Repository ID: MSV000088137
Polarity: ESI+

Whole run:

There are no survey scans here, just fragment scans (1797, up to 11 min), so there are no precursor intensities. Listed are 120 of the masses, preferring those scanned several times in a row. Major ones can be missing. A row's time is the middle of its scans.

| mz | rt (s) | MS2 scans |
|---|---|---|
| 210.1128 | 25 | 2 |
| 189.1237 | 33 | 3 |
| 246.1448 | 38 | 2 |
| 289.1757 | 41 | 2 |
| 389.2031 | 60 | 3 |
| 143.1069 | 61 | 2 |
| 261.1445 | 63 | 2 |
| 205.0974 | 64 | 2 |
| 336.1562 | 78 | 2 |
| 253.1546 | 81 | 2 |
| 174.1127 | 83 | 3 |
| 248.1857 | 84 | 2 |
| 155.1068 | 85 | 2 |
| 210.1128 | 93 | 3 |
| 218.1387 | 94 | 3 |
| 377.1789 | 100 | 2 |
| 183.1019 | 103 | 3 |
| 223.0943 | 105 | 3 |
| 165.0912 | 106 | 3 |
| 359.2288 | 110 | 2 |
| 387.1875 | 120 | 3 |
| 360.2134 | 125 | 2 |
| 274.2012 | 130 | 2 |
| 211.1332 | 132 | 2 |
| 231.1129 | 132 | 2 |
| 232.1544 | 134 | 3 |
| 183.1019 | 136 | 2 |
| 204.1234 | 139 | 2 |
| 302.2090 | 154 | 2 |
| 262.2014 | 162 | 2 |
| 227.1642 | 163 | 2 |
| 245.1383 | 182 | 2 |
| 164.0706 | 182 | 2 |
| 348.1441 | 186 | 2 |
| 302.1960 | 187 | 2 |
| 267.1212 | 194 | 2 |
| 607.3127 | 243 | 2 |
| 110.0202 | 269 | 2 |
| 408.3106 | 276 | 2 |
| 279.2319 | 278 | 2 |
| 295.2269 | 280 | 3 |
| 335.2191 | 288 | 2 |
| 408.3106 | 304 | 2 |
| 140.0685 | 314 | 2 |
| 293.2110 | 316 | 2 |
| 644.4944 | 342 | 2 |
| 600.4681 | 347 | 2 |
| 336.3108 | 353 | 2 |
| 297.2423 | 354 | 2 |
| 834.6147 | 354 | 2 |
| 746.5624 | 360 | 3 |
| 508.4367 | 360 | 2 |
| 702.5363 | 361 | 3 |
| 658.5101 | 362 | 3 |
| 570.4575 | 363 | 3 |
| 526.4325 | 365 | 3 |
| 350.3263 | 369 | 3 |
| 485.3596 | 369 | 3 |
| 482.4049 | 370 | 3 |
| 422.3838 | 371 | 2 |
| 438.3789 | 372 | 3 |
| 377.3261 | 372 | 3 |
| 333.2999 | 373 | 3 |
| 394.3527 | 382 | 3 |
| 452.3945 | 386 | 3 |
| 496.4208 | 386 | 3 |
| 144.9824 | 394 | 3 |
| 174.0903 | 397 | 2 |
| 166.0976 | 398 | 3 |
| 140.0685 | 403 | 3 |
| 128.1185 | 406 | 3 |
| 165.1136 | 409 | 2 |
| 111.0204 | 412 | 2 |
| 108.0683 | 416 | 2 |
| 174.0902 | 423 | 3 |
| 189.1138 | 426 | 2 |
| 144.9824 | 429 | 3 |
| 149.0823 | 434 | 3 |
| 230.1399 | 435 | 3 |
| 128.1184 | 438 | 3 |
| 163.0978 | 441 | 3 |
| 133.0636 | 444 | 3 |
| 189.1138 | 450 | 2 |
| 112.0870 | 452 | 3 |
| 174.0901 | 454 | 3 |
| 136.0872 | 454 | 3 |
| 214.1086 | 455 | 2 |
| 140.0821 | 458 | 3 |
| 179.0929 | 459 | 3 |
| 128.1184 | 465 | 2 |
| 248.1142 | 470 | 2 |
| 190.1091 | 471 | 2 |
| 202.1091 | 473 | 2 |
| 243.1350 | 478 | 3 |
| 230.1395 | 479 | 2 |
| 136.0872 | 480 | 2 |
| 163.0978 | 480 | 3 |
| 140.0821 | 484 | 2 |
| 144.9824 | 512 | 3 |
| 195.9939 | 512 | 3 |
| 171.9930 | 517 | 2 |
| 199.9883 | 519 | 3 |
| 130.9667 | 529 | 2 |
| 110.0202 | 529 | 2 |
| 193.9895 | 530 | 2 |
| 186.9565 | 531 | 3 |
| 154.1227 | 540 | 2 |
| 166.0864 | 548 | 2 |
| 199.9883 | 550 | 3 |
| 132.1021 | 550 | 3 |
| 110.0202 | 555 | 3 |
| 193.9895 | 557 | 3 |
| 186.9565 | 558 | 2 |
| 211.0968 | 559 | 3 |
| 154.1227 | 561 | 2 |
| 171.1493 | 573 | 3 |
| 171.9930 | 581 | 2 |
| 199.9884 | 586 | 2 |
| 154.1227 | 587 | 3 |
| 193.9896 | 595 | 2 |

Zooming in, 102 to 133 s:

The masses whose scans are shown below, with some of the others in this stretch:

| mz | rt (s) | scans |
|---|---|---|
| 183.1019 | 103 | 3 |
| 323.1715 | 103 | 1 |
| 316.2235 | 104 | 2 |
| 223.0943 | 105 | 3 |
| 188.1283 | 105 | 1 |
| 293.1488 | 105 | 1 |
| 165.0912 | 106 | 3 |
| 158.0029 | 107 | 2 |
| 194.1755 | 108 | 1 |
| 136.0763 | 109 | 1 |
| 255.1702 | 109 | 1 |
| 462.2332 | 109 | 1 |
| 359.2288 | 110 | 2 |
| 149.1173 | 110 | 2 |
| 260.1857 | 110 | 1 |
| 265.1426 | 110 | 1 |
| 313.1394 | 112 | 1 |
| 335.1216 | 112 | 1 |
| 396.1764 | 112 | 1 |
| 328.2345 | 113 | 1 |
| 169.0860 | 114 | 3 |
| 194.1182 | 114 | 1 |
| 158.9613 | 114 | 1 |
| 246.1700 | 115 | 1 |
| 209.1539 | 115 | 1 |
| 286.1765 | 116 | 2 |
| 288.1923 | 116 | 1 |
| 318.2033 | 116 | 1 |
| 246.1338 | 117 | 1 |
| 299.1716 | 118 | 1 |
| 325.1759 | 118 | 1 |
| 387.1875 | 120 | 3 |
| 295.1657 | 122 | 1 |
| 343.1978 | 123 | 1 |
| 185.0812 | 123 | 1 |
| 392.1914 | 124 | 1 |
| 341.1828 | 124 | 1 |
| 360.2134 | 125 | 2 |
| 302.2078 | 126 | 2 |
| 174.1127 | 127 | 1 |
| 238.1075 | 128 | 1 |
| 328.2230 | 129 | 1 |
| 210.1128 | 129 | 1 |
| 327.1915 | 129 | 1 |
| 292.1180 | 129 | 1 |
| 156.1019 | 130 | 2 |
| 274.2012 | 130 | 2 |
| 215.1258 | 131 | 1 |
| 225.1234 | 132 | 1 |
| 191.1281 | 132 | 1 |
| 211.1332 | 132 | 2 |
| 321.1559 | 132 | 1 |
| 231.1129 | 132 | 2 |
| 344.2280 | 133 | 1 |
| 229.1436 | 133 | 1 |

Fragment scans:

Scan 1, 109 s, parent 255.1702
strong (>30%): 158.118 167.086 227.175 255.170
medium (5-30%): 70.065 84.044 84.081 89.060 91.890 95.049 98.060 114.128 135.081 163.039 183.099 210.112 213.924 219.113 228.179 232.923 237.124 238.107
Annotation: Tentative composition C13H23N2O3+. A better scan would help confirm this. Estimated probability 0.86.
Annotated peaks:
70.065: C4H8N+ (C9H15NO3 lost)
84.044: C4H6NO+ (C9H17NO2 lost)
84.081: C5H10N+ (C8H13NO3 lost)
95.049: C6H7O+ (C7H16N2O2 lost)
98.060: C5H8NO+ (C8H15NO2 lost)
114.128: C7H16N+ (C6H7NO3 lost)
135.081: C9H11O+ (C4H12N2O2 lost)
158.118: C8H16NO2+ (C5H7NO lost)
210.112: C11H16NO3+ (C2H7N lost)
227.175: C12H23N2O2+ (CO lost)
255.170: C13H23N2O3+ (precursor)

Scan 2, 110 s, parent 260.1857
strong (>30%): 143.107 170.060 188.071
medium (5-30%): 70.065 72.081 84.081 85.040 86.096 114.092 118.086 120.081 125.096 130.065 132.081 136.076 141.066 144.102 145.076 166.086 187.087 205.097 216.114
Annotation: Tentative composition C13H26NO4+. Some main peaks are unassigned, so the spectrum may be mixed.

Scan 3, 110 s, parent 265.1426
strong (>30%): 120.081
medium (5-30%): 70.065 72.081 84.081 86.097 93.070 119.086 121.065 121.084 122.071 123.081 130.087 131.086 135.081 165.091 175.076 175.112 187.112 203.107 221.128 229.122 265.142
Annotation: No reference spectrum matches. No formula scored well. Mass differences fit C6H10O4 to 119.086. Small ions: 135.081 C9H11O+, 131.086 C10H11+, 130.087 C6H12NO2+, 123.081 C8H11O+, 122.071 C6H8N3+, 121.065 C8H9O+, 120.081 C8H10N+, 119.086 C9H11+, 93.070 C7H9+, 86.097 C5H12N+, 84.081 C5H10N+, 72.081 C4H10N+, 70.065 C4H8N+.

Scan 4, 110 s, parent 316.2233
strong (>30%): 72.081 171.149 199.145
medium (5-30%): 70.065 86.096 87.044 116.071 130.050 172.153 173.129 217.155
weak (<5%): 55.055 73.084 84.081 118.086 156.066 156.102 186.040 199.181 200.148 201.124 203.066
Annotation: [M+H]+ of C15H29N3O4; probably CC(C)C(N)C(=O)NC(C(=O)NC(C(=O)O)C(C)C)C(C)C or a near isomer. Estimated probability 0.70. Likely class: Polypeptides.
Annotated peaks:
70.065: C4H8N+
72.081: C4H10N+
86.096: C5H12N+
87.044: C4H7O2+
116.071: C5H10NO2+
130.050: C5H8NO3+ (C10H22N2O lost)
156.066: C7H10NO3+ (C8H20N2O lost)
171.149: C9H19N2O+ (C6H11NO3 lost)
173.129: C8H17N2O2+ (C7H13NO2 lost)
199.145: C10H19N2O2+ (C5H11NO2 lost)
217.155: C10H21N2O3+ (C5H9NO lost)

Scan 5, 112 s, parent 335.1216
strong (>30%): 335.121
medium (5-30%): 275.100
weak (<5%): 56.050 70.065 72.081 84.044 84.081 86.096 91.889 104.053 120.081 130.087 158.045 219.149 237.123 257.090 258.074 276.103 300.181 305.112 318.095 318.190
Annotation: Likely formula C14H20N2O6 ([M+Na]+, ion C14H20N2NaO6+). Estimated probability 0.70.
Annotated peaks:
56.050: C3H6N+
70.065: C4H8N+
72.081: C4H10N+
84.044: C4H6NO+
84.081: C5H10N+
86.096: C5H12N+
120.081: C8H10N+
130.087: C6H12NO2+
158.045: C6H8NO4+ (C8H12NNaO2 lost)
237.123: C12H17N2O3+ (C2H3NaO3 lost)
257.090: C12H14N2NaO3+ (C2H6O3 lost)
258.074: C12H13NNaO4+ (C2H7NO2 lost)
275.100: C12H16N2NaO4+ (C2H4O2 lost)
305.112: C13H18N2NaO5+ (CH2O lost)
318.095: C14H17NNaO6+ (NH3 lost)
335.121: C14H20N2NaO6+ (precursor)

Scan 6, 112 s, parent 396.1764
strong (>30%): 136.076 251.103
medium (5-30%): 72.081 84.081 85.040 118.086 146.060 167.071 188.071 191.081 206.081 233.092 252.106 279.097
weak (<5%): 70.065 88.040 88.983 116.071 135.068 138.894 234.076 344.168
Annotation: Tentatively Asp-Tyr-Val, CC(C)C(NC(=O)C(Cc1ccc(O)cc1)NC(=O)C(N)CC(=O)O)C(=O)O or a related isomer (C18H25N3O7, [M+H]+). Estimated probability 0.64.
Annotated peaks:
70.065: C4H8N+
72.081: C4H10N+
84.081: C5H10N+
85.040: C3H5N2O+
88.040: C3H6NO2+
116.071: C5H10NO2+
118.086: C5H12NO2+
136.076: C8H10NO+
146.060: C9H8NO+
167.071: C9H11O3+
188.071: C11H10NO2+
191.081: C10H11N2O2+
206.081: C11H12NO3+ (C7H14N2O4 lost)
233.092: C12H13N2O3+ (C6H13NO4 lost)
234.076: C12H12NO4+ (C6H14N2O3 lost)
251.103: C12H15N2O4+ (C6H11NO3 lost)

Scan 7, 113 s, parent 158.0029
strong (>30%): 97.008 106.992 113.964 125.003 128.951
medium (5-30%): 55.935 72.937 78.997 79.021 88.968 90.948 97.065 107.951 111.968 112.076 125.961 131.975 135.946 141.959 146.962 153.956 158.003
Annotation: Likely inorganic or metal-containing ion. Estimated probability 0.80.

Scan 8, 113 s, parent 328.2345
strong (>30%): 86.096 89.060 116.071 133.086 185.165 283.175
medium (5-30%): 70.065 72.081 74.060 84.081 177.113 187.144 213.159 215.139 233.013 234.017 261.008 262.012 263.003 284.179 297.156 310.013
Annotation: Tentative composition C14H34NO7+. A better scan would help confirm this. Estimated probability 0.71.
Annotated peaks:
89.060: C4H9O2+
133.086: C6H13O3+
177.113: C8H17O4+
283.175: C12H27O7+ (C2H7N lost)

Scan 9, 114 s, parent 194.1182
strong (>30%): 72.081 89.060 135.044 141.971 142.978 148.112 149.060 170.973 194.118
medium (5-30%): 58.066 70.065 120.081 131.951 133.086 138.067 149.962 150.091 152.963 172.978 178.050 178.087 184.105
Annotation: Likely formula C11H15NO2 ([M+H]+, ion C11H16NO2+). Estimated probability 0.86. Likely class: Benzene and substituted derivatives. A better scan would help confirm this.
Annotated peaks:
58.066: C3H8N+ (C8H8O2 lost)
70.065: C4H8N+ (C7H8O2 lost)
72.081: C4H10N+ (C7H6O2 lost)
120.081: C8H10N+ (C3H6O2 lost)
135.044: C8H7O2+ (C3H9N lost)
148.112: C10H14N+ (CH2O2 lost)
149.060: C9H9O2+ (C2H7N lost)
150.091: C9H12NO+ (C2H4O lost)
178.087: C10H12NO2+ (CH4 lost)
194.118: C11H16NO2+ (precursor)
Structure candidates for C11H15NO2 [M+H]+, most likely first:
2-(Dimethylamino)ethyl benzoate, CN(C)CCOC(=O)c1ccccc1, p=32%
none of these, p=68%

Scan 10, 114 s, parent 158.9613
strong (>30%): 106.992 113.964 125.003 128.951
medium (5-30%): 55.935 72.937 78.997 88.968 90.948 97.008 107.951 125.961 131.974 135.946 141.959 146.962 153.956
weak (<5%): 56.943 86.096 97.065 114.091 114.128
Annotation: Likely salt cluster ion. Estimated probability 0.80.

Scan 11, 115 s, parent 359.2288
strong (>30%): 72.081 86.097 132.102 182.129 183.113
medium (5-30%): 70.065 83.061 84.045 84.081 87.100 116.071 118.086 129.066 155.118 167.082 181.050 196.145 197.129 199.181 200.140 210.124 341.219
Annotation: Tentatively Gln-Val-Leu, CC(C)CC(NC(=O)C(NC(=O)C(N)CCC(N)=O)C(C)C)C(=O)O or a related isomer (C16H30N4O5, [M+H]+). Estimated probability 0.51.
Annotated peaks:
70.065: C4H8N+
72.081: C4H10N+
83.061: C4H7N2+
84.045: C4H6NO+
84.081: C5H10N+
86.097: C5H12N+
116.071: C5H10NO2+
118.086: C5H12NO2+
129.066: C5H9N2O2+
132.102: C6H14NO2+
155.118: C8H15N2O+
167.082: C8H11N2O2+ (C8H20N2O3 lost)
181.050: C9H9O4+
182.129: C9H16N3O+ (C7H15NO4 lost)
183.113: C9H15N2O2+ (C7H16N2O3 lost)
196.145: C10H18N3O+ (C6H13NO4 lost)
197.129: C10H17N2O2+ (C6H14N2O3 lost)
199.181: C11H23N2O+ (C5H8N2O4 lost)
200.140: C9H18N3O2+ (C7H13NO3 lost)
210.124: C10H16N3O2+ (C6H15NO3 lost)
341.219: C16H29N4O4+ (H2O lost)
Structure candidates for C16H30N4O5 [M+H]+, most likely first:
Gln-Val-Leu, CC(C)CC(NC(=O)C(NC(=O)C(N)CCC(N)=O)C(C)C)C(=O)O, p=33%
Gln-Val-Ile, CCC(C)C(NC(=O)C(NC(=O)C(N)CCC(N)=O)C(C)C)C(=O)O, p=12%
none of these, p=55%

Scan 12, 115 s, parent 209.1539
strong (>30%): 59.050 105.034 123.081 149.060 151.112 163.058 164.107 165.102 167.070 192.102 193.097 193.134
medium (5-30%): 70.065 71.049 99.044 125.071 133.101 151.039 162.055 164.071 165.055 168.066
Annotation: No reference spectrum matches. No formula scored well. Small ions: 165.102 C9H13N2O+, 164.107 C10H14NO+, 151.112 C10H15O+, 133.101 C10H13+, 123.081 C8H11O+, 99.044 C5H7O2+, 71.049 C4H7O+, 59.050 C3H7O+.

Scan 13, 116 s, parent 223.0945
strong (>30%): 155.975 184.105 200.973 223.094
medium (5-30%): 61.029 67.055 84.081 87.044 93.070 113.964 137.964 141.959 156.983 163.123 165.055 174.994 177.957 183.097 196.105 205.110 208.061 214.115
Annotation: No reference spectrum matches. No formula scored well. Small ions: 93.070 C7H9+, 87.044 C4H7O2+, 84.081 C5H10N+, 67.055 C5H7+, 61.029 C2H5O2+.

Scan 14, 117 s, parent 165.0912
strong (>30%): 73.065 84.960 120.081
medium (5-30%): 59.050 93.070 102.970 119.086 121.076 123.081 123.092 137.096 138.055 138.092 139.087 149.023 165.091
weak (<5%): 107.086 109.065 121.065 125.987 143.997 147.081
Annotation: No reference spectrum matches. No formula scored well. Mass differences fit CO to 137.096. Small ions: 137.096 C9H13O+, 123.092 C7H11N2+, 123.081 C8H11O+, 121.076 C7H9N2+, 120.081 C8H10N+, 119.086 C9H11+, 93.070 C7H9+, 73.065 C4H9O+, 59.050 C3H7O+.

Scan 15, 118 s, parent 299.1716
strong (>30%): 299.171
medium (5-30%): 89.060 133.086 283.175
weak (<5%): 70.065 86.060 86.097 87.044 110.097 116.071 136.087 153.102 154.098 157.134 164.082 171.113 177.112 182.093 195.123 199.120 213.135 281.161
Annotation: Tentative composition C13H23N4O4+. The call may need more than this one scan. Estimated probability 0.69.
Annotated peaks:
86.097: C5H12N+
87.044: C4H7O2+
89.060: C4H9O2+
116.071: C5H10NO2+ (C8H13N3O2 lost)
133.086: C6H13O3+ (C7H10N4O lost)
154.098: C7H12N3O+ (C6H11NO3 lost)
157.134: C8H17N2O+ (C5H6N2O3 lost)
164.082: C8H10N3O+ (C5H13NO3 lost)
171.113: C8H15N2O2+ (C5H8N2O2 lost)
177.112: C8H17O4+ (C5H6N4 lost)
182.093: C8H12N3O2+ (C5H11NO2 lost)
213.135: C9H17N4O2+ (C4H6O2 lost)
281.161: C13H21N4O3+ (H2O lost)
299.171: C13H23N4O4+ (precursor)
Structure candidates for C13H22N4O4 [M+H]+, most likely first:
CCCC(=O)NC(CCCN=C1NC(=O)C(C)N1)C(=O)O (in silico), p=11%
none of these, p=89%

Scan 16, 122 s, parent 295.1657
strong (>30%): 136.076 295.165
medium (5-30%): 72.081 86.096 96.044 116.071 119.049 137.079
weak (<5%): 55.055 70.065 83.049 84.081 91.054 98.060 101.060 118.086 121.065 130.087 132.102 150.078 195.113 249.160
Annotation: Formula C15H22N2O4, ion [M+H]+. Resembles H-Tyr-Leu-OH (NC(Cc1ccc(O)cc1)C(=O)NC(CC(C)C)C(=O)O) but not peak for peak; possibly an isomer. Alternative with the same formula: H-Tyr-Ile-OH (CCC(C)C(NC(=O)C(N)Cc1ccc(O)cc1)C(=O)O). Belongs to Organic acids and derivatives / Carboxylic acids and derivatives.
Annotated peaks:
86.096: C5H12N+
91.054: C7H7+
119.049: C8H7O+ (C7H16N2O3 lost)
121.065: C8H9O+ (C7H14N2O3 lost)
130.087: C6H12NO2+ (C9H11NO2 lost)
132.102: C6H14NO2+ (C9H9NO2 lost)
136.076: C8H10NO+ (C7H13NO3 lost)
249.160: C14H21N2O2+ (CH2O2 lost)
295.165: C15H23N2O4+ (precursor)

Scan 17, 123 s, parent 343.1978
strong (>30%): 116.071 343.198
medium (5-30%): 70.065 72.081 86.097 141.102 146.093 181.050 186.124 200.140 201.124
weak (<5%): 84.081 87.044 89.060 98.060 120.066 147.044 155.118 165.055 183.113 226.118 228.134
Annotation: Likely formula C15H26N4O5 ([M+H]+, ion C15H27N4O5+). Estimated probability 0.74.
Annotated peaks:
70.065: C4H8N+
72.081: C4H10N+
84.081: C5H10N+
86.097: C5H12N+
87.044: C4H7O2+
89.060: C4H9O2+
98.060: C5H8NO+
116.071: C5H10NO2+
120.066: C4H10NO3+
141.102: C7H13N2O+
146.093: C5H12N3O2+ (C10H15NO3 lost)
147.044: C9H7O2+
155.118: C8H15N2O+ (C7H12N2O4 lost)
165.055: C9H9O3+ (C6H18N4O2 lost)
181.050: C9H9O4+ (C6H18N4O lost)
183.113: C9H15N2O2+ (C6H12N2O3 lost)
186.124: C8H16N3O2+ (C7H11NO3 lost)
200.140: C9H18N3O2+ (C6H9NO3 lost)
201.124: C9H17N2O3+ (C6H10N2O2 lost)
226.118: C10H16N3O3+ (C5H11NO2 lost)
228.134: C10H18N3O3+ (C5H9NO2 lost)
343.198: C15H27N4O5+ (precursor)

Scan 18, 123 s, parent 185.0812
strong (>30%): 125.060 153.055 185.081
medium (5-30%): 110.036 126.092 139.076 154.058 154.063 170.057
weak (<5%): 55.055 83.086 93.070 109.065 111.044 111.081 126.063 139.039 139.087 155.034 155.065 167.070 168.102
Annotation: Likely formula C9H12O4 ([M+H]+, ion C9H13O4+). Estimated probability 0.97.
Annotated peaks:
83.086: C6H11+ (C3H2O4 lost)
111.081: C7H11O+ (C2H2O3 lost)
125.060: C7H9O2+ (C2H4O2 lost)
139.076: C8H11O2+ (CH2O2 lost)
153.055: C8H9O3+ (CH4O lost)
154.063: C8H10O3+•
185.081: C9H13O4+ (precursor)
Structure candidates for C9H12O4 [M+H]+, most likely first:
2,4,5-trimethoxyphenol, COc1cc(OC)c(OC)cc1O, p=20%
3,4,5-Trimethoxyphenol, COc1cc(O)cc(OC)c1OC, p=8%
none of these, p=72%

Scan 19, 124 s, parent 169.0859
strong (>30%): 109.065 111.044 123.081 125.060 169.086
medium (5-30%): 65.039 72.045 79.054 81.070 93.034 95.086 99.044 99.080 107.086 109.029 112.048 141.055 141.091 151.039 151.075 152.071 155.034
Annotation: Likely formula C9H12O3 ([M+H]+, ion C9H13O3+). Estimated probability 0.87.
Annotated peaks:
65.039: C5H5+ (C4H8O3 lost)
79.054: C6H7+ (C3H6O3 lost)
81.070: C6H9+ (C3H4O3 lost)
93.034: C6H5O+ (C3H8O2 lost)
95.086: C7H11+ (C2H2O3 lost)
99.044: C5H7O2+ (C4H6O lost)
99.080: C6H11O+ (C3H2O2 lost)
107.086: C8H11+ (CH2O3 lost)
109.029: C6H5O2+ (C3H8O lost)
109.065: C7H9O+ (C2H4O2 lost)
111.044: C6H7O2+ (C3H6O lost)
123.081: C8H11O+ (CH2O2 lost)
125.060: C7H9O2+ (C2H4O lost)
141.055: C7H9O3+ (C2H4 lost)
141.091: C8H13O2+ (CO lost)
151.075: C9H11O2+ (H2O lost)
169.086: C9H13O3+ (precursor)

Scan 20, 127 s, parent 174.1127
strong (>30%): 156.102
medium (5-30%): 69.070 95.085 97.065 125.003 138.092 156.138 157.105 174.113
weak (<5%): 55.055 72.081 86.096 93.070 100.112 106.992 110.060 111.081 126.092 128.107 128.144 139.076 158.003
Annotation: Ion formula C8H16NO3+; adduct and structure open. Estimated probability 1.00.
Annotated peaks:
69.070: C5H9+ (C3H7NO3 lost)
95.085: C7H11+ (CH5NO3 lost)
97.065: C6H9O+ (C2H7NO2 lost)
138.092: C8H12NO+ (2 H2O lost)
156.102: C8H14NO2+ (H2O lost)
174.113: C8H16NO3+ (precursor)

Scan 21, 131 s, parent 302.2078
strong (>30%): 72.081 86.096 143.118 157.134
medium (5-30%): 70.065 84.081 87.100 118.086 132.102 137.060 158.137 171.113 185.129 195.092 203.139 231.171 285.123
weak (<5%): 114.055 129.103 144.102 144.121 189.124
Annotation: Likely formula C14H27N3O4 ([M+H]+, ion C14H28N3O4+). Estimated probability 0.98.
Annotated peaks:
70.065: C4H8N+
72.081: C4H10N+
84.081: C5H10N+
86.096: C5H12N+
118.086: C5H12NO2+ (C9H16N2O2 lost)
132.102: C6H14NO2+ (C8H14N2O2 lost)
137.060: C8H9O2+
143.118: C7H15N2O+ (C7H13NO3 lost)
157.134: C8H17N2O+ (C6H11NO3 lost)
171.113: C8H15N2O2+ (C6H13NO2 lost)
185.129: C9H17N2O2+ (C5H11NO2 lost)
203.139: C9H19N2O3+ (C5H9NO lost)
231.171: C11H23N2O3+ (C3H5NO lost)

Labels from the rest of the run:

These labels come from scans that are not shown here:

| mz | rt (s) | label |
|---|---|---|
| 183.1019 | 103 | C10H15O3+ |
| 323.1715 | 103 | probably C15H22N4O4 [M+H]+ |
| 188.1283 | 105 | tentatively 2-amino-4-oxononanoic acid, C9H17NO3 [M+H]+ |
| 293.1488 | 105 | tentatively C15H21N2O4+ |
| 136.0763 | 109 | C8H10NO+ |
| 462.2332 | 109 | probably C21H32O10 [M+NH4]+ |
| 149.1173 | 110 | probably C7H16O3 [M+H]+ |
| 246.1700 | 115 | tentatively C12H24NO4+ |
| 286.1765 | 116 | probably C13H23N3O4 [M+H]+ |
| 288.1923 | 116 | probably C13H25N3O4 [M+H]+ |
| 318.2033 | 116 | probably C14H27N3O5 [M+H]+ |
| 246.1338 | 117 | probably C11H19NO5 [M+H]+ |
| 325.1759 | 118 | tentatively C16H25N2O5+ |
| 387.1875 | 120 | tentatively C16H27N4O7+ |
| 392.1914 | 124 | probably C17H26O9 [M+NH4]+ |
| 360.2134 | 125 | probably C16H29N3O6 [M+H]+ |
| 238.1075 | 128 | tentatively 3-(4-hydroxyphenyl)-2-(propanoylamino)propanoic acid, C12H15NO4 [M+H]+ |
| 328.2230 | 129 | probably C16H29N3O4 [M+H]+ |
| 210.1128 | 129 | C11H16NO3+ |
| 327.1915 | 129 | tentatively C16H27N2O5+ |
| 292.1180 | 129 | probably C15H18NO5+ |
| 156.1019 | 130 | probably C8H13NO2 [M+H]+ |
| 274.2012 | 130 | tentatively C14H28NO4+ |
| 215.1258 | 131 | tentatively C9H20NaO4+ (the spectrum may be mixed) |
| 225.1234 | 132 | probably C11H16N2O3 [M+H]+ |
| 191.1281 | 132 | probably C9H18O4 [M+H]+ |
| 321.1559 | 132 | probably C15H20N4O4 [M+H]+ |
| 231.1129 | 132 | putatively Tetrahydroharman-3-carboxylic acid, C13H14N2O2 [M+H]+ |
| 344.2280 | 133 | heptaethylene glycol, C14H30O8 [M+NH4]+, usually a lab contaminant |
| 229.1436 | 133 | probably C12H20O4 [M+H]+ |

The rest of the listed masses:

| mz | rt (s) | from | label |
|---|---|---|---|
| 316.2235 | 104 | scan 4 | likely CC(C)C(N)C(=O)NC(C(=O)NC(C(=O)O)C(C)C)C(C)C or an isomer, C15H29N3O4 [M+H]+ |
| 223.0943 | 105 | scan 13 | unknown |
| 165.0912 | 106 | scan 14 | unknown |
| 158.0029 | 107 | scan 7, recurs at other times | probably an inorganic or metal-containing ion (perhaps background, or a peak's tail) |
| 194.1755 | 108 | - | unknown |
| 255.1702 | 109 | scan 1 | tentatively C13H23N2O3+ |
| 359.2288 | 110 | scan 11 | tentatively Gln-Val-Leu or an isomer, C16H30N4O5 [M+H]+ |
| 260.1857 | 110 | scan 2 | tentatively C13H26NO4+ (the spectrum may be mixed) |
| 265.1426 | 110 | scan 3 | unknown |
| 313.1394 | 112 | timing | probably [M+H]+ of the molecule that gives 335.1216 (C14H20N2O6) |
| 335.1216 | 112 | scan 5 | probably C14H20N2O6 [M+Na]+ |
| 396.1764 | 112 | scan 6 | tentatively Asp-Tyr-Val or an isomer, C18H25N3O7 [M+H]+ |
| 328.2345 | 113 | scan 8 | tentatively C14H34NO7+ |
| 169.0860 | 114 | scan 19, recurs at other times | probably C9H12O3 [M+H]+ (perhaps background, or a peak's tail) |
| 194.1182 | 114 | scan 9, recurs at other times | probably C11H15NO2 [M+H]+ (perhaps background, or a peak's tail) |
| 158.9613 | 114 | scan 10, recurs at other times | probably a salt cluster ion (perhaps background, or a peak's tail) |
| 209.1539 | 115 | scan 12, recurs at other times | unknown (perhaps background, or a peak's tail) |
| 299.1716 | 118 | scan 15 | tentatively C13H23N4O4+ |
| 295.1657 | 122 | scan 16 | tentatively H-Tyr-Leu-OH or an isomer, C15H22N2O4 [M+H]+ |
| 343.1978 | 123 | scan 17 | probably C15H26N4O5 [M+H]+ |
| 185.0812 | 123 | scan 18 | probably C9H12O4 [M+H]+ |
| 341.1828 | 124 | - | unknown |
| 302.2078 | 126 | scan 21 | probably C14H27N3O4 [M+H]+ |
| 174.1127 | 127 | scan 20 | C8H16NO3+ |
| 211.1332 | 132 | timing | probably [M+H-H2O]+ of the molecule that gives 229.1436 (C12H20O4) |

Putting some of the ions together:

- At 112 s, 2 masses probably come from one molecule, C14H20N2O6: 335.1216 [M+Na]+ and 313.1394 [M+H]+.
- At 133 s, 2 masses probably come from one molecule, C12H20O4: 229.1436 [M+H]+ and 211.1332 [M+H-H2O]+.